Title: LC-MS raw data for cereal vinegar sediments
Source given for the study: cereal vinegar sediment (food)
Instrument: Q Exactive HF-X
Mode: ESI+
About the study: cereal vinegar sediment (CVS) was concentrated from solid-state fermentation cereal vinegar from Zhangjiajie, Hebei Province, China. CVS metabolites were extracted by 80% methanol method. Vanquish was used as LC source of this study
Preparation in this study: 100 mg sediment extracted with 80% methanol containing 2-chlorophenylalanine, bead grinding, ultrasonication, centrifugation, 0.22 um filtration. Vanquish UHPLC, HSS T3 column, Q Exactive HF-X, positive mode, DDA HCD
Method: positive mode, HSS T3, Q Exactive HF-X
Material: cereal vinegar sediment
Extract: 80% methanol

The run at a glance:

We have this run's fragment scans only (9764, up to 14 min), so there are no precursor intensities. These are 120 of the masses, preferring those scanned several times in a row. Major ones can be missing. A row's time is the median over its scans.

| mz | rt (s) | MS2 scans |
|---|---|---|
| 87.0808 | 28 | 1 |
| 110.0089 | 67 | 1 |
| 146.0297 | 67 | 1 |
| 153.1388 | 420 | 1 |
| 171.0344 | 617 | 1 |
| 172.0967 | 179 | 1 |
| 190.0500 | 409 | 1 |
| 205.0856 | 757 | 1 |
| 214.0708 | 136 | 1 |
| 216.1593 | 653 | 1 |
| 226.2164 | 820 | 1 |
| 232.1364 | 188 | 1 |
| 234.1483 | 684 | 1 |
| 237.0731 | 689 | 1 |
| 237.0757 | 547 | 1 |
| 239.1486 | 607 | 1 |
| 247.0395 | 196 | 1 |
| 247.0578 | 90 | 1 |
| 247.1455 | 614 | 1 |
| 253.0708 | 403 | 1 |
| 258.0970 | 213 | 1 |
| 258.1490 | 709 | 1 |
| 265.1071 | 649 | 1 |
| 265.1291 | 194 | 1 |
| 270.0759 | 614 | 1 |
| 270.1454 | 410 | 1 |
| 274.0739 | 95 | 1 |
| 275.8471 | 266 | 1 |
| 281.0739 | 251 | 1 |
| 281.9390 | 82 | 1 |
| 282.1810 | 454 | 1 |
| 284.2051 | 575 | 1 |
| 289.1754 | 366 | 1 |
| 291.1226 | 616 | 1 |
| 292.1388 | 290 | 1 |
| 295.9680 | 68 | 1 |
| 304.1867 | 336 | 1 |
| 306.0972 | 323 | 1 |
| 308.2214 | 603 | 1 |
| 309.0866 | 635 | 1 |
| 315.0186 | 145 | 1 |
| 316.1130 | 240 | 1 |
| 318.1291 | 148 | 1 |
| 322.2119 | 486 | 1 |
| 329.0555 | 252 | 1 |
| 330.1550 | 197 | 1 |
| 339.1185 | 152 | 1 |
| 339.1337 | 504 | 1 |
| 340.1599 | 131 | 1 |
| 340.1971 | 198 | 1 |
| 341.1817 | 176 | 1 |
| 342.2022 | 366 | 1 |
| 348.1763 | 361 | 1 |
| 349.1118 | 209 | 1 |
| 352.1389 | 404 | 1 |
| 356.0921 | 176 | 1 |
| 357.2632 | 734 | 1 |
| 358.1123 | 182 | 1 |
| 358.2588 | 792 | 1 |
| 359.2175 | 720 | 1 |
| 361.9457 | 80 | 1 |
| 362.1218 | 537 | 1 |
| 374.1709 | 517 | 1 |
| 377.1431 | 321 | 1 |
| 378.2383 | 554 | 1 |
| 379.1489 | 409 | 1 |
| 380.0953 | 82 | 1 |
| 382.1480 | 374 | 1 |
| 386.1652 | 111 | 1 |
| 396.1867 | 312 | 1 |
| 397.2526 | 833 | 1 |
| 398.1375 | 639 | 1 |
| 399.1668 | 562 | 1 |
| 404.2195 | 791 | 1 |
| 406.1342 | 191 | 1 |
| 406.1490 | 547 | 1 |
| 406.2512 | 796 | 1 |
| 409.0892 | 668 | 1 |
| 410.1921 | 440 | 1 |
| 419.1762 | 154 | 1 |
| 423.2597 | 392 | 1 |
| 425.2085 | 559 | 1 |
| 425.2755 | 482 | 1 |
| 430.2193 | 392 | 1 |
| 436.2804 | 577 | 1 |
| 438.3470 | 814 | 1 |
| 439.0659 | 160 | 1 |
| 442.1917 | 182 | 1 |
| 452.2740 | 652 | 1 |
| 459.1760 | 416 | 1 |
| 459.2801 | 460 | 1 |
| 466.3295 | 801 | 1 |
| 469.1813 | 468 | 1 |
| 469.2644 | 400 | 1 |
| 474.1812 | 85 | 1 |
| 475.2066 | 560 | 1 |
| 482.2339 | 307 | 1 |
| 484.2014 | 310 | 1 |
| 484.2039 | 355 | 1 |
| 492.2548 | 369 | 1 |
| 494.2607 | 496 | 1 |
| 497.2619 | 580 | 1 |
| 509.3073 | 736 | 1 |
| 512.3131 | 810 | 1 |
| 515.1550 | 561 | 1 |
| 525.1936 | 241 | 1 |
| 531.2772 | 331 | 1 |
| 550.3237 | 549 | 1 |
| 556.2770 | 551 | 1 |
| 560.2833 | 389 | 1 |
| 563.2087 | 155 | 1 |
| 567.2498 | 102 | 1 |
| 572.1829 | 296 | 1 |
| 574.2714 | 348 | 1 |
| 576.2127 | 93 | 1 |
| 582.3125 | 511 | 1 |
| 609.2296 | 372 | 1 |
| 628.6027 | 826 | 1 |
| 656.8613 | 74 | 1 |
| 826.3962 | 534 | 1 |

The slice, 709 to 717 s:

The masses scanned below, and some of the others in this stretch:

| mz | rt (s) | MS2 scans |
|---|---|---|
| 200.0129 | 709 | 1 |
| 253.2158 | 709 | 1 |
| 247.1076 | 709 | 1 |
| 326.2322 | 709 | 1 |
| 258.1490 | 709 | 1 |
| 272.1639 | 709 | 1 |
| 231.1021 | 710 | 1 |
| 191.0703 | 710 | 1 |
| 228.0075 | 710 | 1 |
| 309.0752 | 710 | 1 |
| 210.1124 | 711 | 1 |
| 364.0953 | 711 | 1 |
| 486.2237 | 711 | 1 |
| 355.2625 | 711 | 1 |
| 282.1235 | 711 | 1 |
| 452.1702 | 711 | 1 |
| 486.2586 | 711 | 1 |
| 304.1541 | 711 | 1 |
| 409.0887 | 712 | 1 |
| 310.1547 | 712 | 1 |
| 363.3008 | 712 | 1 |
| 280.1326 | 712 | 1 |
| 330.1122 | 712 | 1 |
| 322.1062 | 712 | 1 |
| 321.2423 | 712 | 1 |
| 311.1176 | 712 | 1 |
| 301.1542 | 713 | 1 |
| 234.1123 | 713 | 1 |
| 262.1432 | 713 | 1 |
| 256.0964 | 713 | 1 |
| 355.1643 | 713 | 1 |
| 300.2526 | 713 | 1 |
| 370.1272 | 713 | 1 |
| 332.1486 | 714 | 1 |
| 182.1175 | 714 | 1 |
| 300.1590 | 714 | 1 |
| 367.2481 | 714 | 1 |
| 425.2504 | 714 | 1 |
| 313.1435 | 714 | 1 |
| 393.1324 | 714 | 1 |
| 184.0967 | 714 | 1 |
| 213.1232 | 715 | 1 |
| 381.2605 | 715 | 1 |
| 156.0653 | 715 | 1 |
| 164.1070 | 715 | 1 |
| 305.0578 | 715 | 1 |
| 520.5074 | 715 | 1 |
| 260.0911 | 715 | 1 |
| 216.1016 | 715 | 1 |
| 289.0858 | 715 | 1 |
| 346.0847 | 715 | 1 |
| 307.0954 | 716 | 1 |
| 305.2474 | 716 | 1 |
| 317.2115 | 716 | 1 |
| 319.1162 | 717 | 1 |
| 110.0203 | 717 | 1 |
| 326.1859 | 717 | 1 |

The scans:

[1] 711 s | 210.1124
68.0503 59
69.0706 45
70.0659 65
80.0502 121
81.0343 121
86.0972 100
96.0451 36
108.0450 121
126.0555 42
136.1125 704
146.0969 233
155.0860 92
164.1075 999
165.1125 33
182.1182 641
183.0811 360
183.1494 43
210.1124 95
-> Ion formula C11H16NO3+; adduct and structure open. Estimated probability 1.00.
Peak assignments: 210.1124: C11H16NO3+ precursor | 182.1182: C10H16NO2+ (CO lost) | 164.1075: C10H14NO+ (CH2O2 lost) | 146.0969: C10H12N+ (CH2O2 + H2O lost) | 136.1125: C9H14N+ (C2H2O3 lost) | 126.0555: C6H8NO2+ (C5H8O lost) | 108.0450: C6H6NO+ | 86.0972: C5H12N+ | 81.0343: C5H5O+ | 80.0502: C5H6N+ | 70.0659: C4H8N+ | 69.0706: C5H9+ | 68.0503: C4H6N+

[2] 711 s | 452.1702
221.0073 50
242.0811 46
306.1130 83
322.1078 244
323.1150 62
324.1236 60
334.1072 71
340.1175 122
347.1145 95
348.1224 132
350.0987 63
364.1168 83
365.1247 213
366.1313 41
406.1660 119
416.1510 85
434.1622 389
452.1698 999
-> Ion formula C25H26NO7+; adduct and structure open. Estimated probability 0.93.
Peak assignments: 452.1698: C25H26NO7+ precursor | 434.1622: C25H24NO6+ (H2O lost) | 416.1510: C25H22NO5+ (2 H2O lost) | 406.1660: C24H24NO5+ (CH2O2 lost) | 348.1224: C18H20O7+• | 347.1145: C18H19O7+ | 334.1072: C17H18O7+• | 324.1236: C19H18NO4+ | 323.1150: C16H19O7+ | 322.1078: C19H16NO4+ | 306.1130: C19H16NO3+

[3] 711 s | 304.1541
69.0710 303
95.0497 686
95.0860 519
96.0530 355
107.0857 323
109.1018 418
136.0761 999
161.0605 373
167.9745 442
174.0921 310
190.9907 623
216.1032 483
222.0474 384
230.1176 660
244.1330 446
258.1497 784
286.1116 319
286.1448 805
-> Ion formula C17H22NO4+; adduct and structure open. Estimated probability 1.00.
Peak assignments: 286.1448: C17H20NO3+ (H2O lost) | 258.1497: C16H20NO2+ (CH2O2 lost) | 230.1176: C14H16NO2+ (C3H6O2 lost) | 216.1032: C13H14NO2+ (C4H8O2 lost) | 174.0921: C11H12NO+ | 161.0605: C10H9O2+ | 136.0761: C8H10NO+ | 109.1018: C8H13+ | 107.0857: C8H11+ | 95.0860: C7H11+ | 95.0497: C6H7O+ | 69.0710: C5H9+
Chance of each structure for C17H21NO4 [M+H]+: Hydromorphinol, CN1CCC23c4c5ccc(O)c4OC2C(O)CCC3(O)C1C5 12% | other 88%

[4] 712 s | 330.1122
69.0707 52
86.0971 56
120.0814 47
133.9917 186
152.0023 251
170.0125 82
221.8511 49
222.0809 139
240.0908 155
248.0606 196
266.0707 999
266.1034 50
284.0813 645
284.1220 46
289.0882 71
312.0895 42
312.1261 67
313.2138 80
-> By mass alone: 86.0971 C5H12N+, 69.0707 C5H9+.

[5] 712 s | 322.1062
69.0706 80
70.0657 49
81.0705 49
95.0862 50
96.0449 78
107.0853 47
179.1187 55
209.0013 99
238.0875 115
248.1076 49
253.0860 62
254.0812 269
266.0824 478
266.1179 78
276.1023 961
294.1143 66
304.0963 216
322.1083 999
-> Ion formula C19H16NO4+; adduct and structure open. Estimated probability 0.98.
Peak assignments: 322.1083: C19H16NO4+ precursor | 294.1143: C18H16NO3+ (CO lost) | 276.1023: C18H14NO2+ (CH2O2 lost) | 266.1179: C17H16NO2+ (C2O2 lost) | 266.0824: C16H12NO3+ (C3H4O lost) | 248.1076: C17H14NO+ (C2H2O3 lost) | 238.0875: C15H12NO2+ (C4H4O2 lost) | 96.0449: C5H6NO+ | 81.0705: C6H9+ | 70.0657: C4H8N+ | 69.0706: C5H9+

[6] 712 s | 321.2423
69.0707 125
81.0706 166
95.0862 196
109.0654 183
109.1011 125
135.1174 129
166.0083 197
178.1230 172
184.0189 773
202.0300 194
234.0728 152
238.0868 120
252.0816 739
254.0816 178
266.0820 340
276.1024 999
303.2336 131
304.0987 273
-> Ion formula C20H33O3+; adduct and structure open. Much of the strong signal is not assigned to this ion.

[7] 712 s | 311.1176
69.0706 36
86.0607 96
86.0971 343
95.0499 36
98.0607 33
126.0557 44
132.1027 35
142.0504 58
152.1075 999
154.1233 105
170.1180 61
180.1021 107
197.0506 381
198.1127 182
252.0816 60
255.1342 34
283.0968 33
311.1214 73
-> By mass alone: 170.1180 C9H16NO2+, 154.1233 C9H16NO+, 152.1075 C9H14NO+, 142.0504 C6H8NO3+, 86.0971 C5H12N+, 86.0607 C4H8NO+. Commonly read as 86.0971 (leucine or isoleucine immonium), though other structures fit.

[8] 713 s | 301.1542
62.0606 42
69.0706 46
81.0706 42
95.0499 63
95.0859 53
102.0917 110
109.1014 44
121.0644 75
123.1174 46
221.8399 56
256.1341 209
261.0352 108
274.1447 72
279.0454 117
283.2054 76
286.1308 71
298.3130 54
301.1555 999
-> Best ion formula, uncertain: C17H21N2O3+. Estimated probability 0.59.
Peak assignments: 301.1555: C17H21N2O3+ precursor | 274.1447: C16H20NO3+ (HCN lost) | 256.1341: C16H18NO2+ (CH3NO lost) | 123.1174: C9H15+ | 121.0644: C8H9O+ | 109.1014: C8H13+ | 102.0917: C5H12NO+ | 95.0859: C7H11+ | 95.0499: C6H7O+ | 81.0706: C6H9+ | 69.0706: C5H9+ | 62.0606: C2H8NO+

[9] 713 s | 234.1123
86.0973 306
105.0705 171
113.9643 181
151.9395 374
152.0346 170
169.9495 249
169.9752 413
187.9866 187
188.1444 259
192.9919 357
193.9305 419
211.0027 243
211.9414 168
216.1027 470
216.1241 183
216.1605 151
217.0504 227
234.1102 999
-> Neutral losses: H2O to 216.1027, C5H7NO3 to 105.0705. By mass alone: 105.0705 C8H9+, 86.0973 C5H12N+. Commonly read as 86.0973 (leucine or isoleucine immonium), though other structures fit.

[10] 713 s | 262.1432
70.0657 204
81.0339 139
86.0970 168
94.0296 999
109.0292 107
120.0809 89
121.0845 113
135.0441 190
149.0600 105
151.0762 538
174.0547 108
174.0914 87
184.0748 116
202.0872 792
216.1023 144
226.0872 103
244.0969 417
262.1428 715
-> Neutral losses: C2H6O to 216.1023. Formula candidates: C15H20NO3+, score 0.88. Top candidate: [M+H]+ of C15H19NO3. If C15H20NO3+: assigned ions: 216.1023 C13H14NO2+, 202.0872 C12H12NO2+, 174.0914 C11H12NO+, 151.0762 C9H11O2+, 149.0600 C9H9O2+, 135.0441 C8H7O2+, 120.0809 C8H10N+, 109.0292 C6H5O2+, 94.0296 C5H4NO+, 86.0970 C5H12N+, 81.0339 C5H5O+, 70.0657 C4H8N+.

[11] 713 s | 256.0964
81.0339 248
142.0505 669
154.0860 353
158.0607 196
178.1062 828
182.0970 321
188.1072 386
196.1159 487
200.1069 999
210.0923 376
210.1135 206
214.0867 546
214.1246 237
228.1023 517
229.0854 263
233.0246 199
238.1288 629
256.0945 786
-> Ion formula C15H14NO3+; adduct and structure open.

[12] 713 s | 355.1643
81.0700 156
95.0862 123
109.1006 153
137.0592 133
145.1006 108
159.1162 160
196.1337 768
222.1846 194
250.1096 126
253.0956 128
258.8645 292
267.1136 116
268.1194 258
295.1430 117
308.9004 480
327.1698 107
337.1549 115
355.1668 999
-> Neutral losses: H2O to 337.1549. By mass alone: 95.0862 C7H11+, 81.0700 C6H9+.

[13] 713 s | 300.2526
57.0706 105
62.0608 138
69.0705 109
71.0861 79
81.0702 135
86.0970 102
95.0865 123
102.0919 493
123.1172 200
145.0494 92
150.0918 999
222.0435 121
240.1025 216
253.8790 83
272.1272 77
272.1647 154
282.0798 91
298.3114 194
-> Best ion formula, uncertain: C17H34NO3+. Estimated probability 0.88.
Peak assignments: 150.0918: C9H12NO+ | 123.1172: C9H15+ | 102.0919: C5H12NO+ | 95.0865: C7H11+ | 86.0970: C5H12N+ | 81.0702: C6H9+ | 71.0861: C5H11+ | 69.0705: C5H9+ | 62.0608: C2H8NO+ | 57.0706: C4H9+

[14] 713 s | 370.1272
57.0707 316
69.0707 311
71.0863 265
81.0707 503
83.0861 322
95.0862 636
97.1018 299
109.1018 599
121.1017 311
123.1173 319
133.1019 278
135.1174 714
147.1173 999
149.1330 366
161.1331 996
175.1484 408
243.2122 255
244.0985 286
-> Formula candidates: C20H20NO6+, score 0.62. Top candidate: [M+H]+ of C20H19NO6. If C20H20NO6+: peaks explained: 244.0985 C14H14NO3+, 147.1173 C11H15+, 135.1174 C10H15+, 133.1019 C10H13+, 121.1017 C9H13+, 109.1018 C8H13+, 97.1018 C7H13+, 95.0862 C7H11+, 83.0861 C6H11+, 81.0707 C6H9+, 71.0863 C5H11+, 69.0707 C5H9+, 57.0707 C4H9+.

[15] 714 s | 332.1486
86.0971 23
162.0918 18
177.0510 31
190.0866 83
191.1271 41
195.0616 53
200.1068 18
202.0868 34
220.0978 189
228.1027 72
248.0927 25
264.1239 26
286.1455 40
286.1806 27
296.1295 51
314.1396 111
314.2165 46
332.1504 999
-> Ion C18H22NO5+, likely [M+H]+ of C18H21NO5; structure open. Estimated probability 0.85.
Peak assignments: 332.1504: C18H22NO5+ precursor | 314.1396: C18H20NO4+ (H2O lost) | 296.1295: C18H18NO3+ (2 H2O lost) | 286.1455: C17H20NO3+ (CH2O2 lost) | 264.1239: C14H18NO4+ (C4H4O lost) | 248.0927: C13H14NO4+ (C5H8O lost) | 228.1027: C14H14NO2+ | 220.0978: C12H14NO3+ | 202.0868: C12H12NO2+ | 190.0866: C11H12NO2+ | 162.0918: C10H12NO+ | 86.0971: C5H12N+

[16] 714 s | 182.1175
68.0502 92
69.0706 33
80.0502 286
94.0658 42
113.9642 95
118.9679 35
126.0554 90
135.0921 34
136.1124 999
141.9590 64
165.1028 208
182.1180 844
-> Ion formula C10H16NO2+; adduct and structure open. May be an in-source fragment. Estimated probability 0.96.
Peak assignments: 182.1180: C10H16NO2+ precursor | 136.1124: C9H14N+ (CH2O2 lost) | 126.0554: C6H8NO2+ (C4H8 lost) | 94.0658: C6H8N+ (C4H8O2 lost) | 80.0502: C5H6N+ | 68.0502: C4H6N+

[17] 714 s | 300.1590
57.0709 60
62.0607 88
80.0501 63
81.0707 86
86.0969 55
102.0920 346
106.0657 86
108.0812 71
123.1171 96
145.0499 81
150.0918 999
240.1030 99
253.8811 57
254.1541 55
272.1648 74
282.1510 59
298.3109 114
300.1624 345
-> Ion formula C18H22NO3+; adduct and structure open. Estimated probability 0.99.
Peak assignments: 300.1624: C18H22NO3+ precursor | 282.1510: C18H20NO2+ (H2O lost) | 272.1648: C17H22NO2+ (CO lost) | 254.1541: C17H20NO+ (CH2O2 lost) | 240.1030: C15H14NO2+ (C3H8O lost) | 150.0918: C9H12NO+ | 123.1171: C9H15+ | 108.0812: C7H10N+ | 106.0657: C7H8N+ | 102.0920: C5H12NO+ | 86.0969: C5H12N+ | 81.0707: C6H9+ | 80.0501: C5H6N+ | 62.0607: C2H8NO+ | 57.0709: C4H9+

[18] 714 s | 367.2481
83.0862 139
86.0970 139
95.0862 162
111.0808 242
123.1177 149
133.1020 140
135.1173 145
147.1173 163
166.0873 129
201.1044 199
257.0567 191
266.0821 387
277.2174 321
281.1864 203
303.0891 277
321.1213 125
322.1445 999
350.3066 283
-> By mass alone: 166.0873 C9H12NO2+, 147.1173 C11H15+, 135.1173 C10H15+, 133.1020 C10H13+, 123.1177 C9H15+, 111.0808 C7H11O+, 95.0862 C7H11+, 86.0970 C5H12N+, 83.0862 C6H11+.

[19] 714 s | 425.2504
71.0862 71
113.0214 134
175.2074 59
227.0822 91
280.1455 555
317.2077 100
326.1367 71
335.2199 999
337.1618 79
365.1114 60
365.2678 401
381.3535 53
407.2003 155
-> By mass alone: 71.0862 C5H11+.

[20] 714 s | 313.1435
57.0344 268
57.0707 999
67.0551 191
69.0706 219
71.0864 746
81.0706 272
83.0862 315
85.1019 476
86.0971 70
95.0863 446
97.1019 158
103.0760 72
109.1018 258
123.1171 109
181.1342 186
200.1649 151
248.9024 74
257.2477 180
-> Ion C19H21O4+, likely [M+H]+ of C19H20O4; structure open. Estimated probability 0.71.
Peak assignments: 123.1171: C9H15+ | 109.1018: C8H13+ | 103.0760: C5H11O2+ | 97.1019: C7H13+ | 95.0863: C7H11+ | 85.1019: C6H13+ | 83.0862: C6H11+ | 81.0706: C6H9+ | 71.0864: C5H11+ | 69.0706: C5H9+ | 67.0551: C5H7+ | 57.0707: C4H9+ | 57.0344: C3H5O+

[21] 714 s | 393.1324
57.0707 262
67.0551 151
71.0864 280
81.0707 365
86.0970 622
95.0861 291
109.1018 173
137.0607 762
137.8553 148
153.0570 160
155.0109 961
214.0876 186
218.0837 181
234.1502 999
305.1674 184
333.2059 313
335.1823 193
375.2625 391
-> By mass alone: 137.0607 C8H9O2+, 109.1018 C8H13+, 95.0861 C7H11+, 86.0970 C5H12N+, 81.0707 C6H9+, 71.0864 C5H11+, 67.0551 C5H7+, 57.0707 C4H9+. Commonly read as 86.0970 (leucine or isoleucine immonium), though other structures fit. Formula candidates: C18H22ClN4O4+, score 0.10.

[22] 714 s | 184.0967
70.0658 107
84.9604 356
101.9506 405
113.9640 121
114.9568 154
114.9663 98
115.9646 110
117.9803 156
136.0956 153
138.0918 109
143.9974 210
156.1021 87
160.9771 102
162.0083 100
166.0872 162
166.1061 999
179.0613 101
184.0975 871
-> Best ion formula, uncertain: C9H14NO3+.

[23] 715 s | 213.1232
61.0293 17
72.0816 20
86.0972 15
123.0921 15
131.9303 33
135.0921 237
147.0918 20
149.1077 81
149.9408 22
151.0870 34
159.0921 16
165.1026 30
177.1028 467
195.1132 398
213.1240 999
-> Ion C10H17N2O3+, likely [M+H]+ of C10H16N2O3; structure open. Estimated probability 0.99.
Peak assignments: 213.1240: C10H17N2O3+ precursor | 195.1132: C10H15N2O2+ (H2O lost) | 177.1028: C10H13N2O+ (2 H2O lost) | 165.1026: C9H13N2O+ (CH4O2 lost) | 151.0870: C8H11N2O+ (C2H6O2 lost) | 149.1077: C9H13N2+ (CH2O2 + H2O lost) | 147.0918: C9H11N2+ | 135.0921: C8H11N2+ (C2H6O3 lost) | 72.0816: C4H10N+
Chance of each structure for C10H16N2O3 [M+H]+: Cc1cnc(C)c(CC(O)C(O)CO)n1 (in silico) 8% | 4-(5,6-dimethylpyrazin-2-yl)butane-1,2,3-triol, Cc1ncc(CC(O)C(O)CO)nc1C 7% | Cc1cnc(CC(O)C(O)CO)c(C)n1 (in silico) 4% | other 81%

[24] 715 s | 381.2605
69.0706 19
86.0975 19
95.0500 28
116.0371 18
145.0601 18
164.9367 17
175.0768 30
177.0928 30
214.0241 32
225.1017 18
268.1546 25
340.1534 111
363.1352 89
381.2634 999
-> By mass alone: 95.0500 C6H7O+, 69.0706 C5H9+.

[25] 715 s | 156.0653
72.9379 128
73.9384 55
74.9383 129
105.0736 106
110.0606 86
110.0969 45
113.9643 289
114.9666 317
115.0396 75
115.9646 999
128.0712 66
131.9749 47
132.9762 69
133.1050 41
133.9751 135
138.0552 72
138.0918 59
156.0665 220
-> Best ion formula, uncertain: C7H10NO3+. This spectrum alone may not be enough to confirm it. Much of the strong signal is not assigned to this ion.

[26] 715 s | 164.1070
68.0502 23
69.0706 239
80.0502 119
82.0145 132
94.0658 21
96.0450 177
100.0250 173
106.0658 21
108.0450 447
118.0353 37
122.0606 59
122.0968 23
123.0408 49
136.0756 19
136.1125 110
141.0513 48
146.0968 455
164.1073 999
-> Ion formula C10H14NO+; adduct and structure open. Estimated probability 1.00.
Peak assignments: 164.1073: C10H14NO+ precursor | 146.0968: C10H12N+ (H2O lost) | 136.1125: C9H14N+ (CO lost) | 136.0756: C8H10NO+ (C2H4 lost) | 122.0968: C8H12N+ (C2H2O lost) | 122.0606: C7H8NO+ (C3H6 lost) | 108.0450: C6H6NO+ (C4H8 lost) | 106.0658: C7H8N+ (C3H6O lost) | 96.0450: C5H6NO+ (C5H8 lost) | 94.0658: C6H8N+ (C4H6O lost) | 80.0502: C5H6N+ (C5H8O lost) | 69.0706: C5H9+ (C5H5NO lost) | 68.0502: C4H6N+ (C6H8O lost)

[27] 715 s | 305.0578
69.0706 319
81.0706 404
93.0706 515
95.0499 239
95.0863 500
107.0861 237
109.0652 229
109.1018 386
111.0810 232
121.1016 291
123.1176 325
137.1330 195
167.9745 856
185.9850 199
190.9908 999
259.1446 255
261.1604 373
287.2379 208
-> By mass alone: 109.0652 C7H9O+, 107.0861 C8H11+, 95.0863 C7H11+, 95.0499 C6H7O+, 93.0706 C7H9+, 81.0706 C6H9+, 69.0706 C5H9+.

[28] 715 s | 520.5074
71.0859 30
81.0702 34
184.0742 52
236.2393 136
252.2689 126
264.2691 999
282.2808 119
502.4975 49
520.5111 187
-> [M+H-H2O]+ of Cer 18:1;O2/16:0, C34H67NO3 (rule-based lipid annotation).
Peak assignments: 520.5111: C34H66NO2+ precursor | 282.2808: C18H36NO+ | 264.2691: C18H34N+ | 252.2689: C17H34N+ | 236.2393: C16H30N+

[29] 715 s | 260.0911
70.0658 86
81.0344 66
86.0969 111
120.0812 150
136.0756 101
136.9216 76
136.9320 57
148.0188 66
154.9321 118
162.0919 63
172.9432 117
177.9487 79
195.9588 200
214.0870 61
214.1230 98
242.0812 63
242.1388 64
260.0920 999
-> Ion C14H14NO4+, likely [M+H]+ of C14H13NO4; structure open.

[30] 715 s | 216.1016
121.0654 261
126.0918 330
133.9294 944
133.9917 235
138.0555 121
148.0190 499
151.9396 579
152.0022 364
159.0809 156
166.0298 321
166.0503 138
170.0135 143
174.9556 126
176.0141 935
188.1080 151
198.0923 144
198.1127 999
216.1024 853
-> Best ion formula, uncertain: C13H14NO2+. May be an in-source fragment.

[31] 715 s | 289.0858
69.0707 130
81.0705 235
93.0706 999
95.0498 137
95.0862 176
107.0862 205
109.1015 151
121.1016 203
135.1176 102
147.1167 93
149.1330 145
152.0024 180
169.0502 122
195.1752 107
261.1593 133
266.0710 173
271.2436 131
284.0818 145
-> By mass alone: 149.1330 C11H17+, 135.1176 C10H15+, 121.1016 C9H13+, 109.1015 C8H13+, 107.0862 C8H11+, 95.0862 C7H11+, 95.0498 C6H7O+, 93.0706 C7H9+, 81.0705 C6H9+, 69.0707 C5H9+.

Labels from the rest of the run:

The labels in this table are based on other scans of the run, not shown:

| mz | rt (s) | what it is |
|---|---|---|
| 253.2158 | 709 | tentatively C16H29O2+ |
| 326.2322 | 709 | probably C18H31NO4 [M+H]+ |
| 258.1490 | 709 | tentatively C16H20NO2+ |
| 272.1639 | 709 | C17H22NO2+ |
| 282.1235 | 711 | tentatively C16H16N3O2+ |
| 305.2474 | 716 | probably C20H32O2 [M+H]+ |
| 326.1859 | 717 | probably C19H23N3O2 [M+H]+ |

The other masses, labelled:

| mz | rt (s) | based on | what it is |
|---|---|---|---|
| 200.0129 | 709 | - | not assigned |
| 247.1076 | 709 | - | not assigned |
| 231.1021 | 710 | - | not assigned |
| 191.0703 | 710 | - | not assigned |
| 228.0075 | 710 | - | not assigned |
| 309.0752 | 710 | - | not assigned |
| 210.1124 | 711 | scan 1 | C11H16NO3+ |
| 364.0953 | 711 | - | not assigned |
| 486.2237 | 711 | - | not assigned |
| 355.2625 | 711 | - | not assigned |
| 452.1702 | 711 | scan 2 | C25H26NO7+ |
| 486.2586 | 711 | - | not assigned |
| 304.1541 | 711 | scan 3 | C17H22NO4+ |
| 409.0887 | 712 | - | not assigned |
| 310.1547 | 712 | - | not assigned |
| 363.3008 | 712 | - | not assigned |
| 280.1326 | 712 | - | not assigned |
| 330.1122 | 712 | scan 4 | not assigned |
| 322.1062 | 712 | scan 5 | C19H16NO4+ |
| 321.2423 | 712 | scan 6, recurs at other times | probably C20H33O3+ (the spectrum may be mixed) (perhaps background, or a peak's tail) |
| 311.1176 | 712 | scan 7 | not assigned |
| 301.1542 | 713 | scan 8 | tentatively C17H21N2O3+ |
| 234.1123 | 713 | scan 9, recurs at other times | not assigned (perhaps background, or a peak's tail) |
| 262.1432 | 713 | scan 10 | not assigned |
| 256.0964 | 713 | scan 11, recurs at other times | probably C15H14NO3+ (perhaps background, or a peak's tail) |
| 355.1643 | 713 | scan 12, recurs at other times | not assigned (perhaps background, or a peak's tail) |
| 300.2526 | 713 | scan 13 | tentatively C17H34NO3+ |
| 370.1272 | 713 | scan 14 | not assigned |
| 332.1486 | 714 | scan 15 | probably C18H21NO5 [M+H]+ |
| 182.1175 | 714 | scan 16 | C10H16NO2+ |
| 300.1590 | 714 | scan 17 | C18H22NO3+ |
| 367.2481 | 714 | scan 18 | not assigned |
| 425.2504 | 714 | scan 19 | not assigned |
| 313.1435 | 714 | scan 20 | probably C19H20O4 [M+H]+ |
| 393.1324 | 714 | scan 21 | not assigned |
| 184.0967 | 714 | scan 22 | tentatively C9H14NO3+ |
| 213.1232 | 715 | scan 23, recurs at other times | probably C10H16N2O3 [M+H]+ (perhaps background, or a peak's tail) |
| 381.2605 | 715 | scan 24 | not assigned |
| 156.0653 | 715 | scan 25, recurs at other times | tentatively C7H10NO3+ (the spectrum may be mixed) (perhaps background, or a peak's tail) |
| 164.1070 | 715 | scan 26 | C10H14NO+ |
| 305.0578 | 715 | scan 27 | not assigned |
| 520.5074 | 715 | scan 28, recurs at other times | Cer 18:1;O2/16:0, C34H67NO3 [M+H-H2O]+ (perhaps background, or a peak's tail) |
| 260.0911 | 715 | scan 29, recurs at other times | probably C14H13NO4 [M+H]+ (perhaps background, or a peak's tail) |
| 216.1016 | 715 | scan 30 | tentatively C13H14NO2+ |
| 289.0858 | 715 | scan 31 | not assigned |
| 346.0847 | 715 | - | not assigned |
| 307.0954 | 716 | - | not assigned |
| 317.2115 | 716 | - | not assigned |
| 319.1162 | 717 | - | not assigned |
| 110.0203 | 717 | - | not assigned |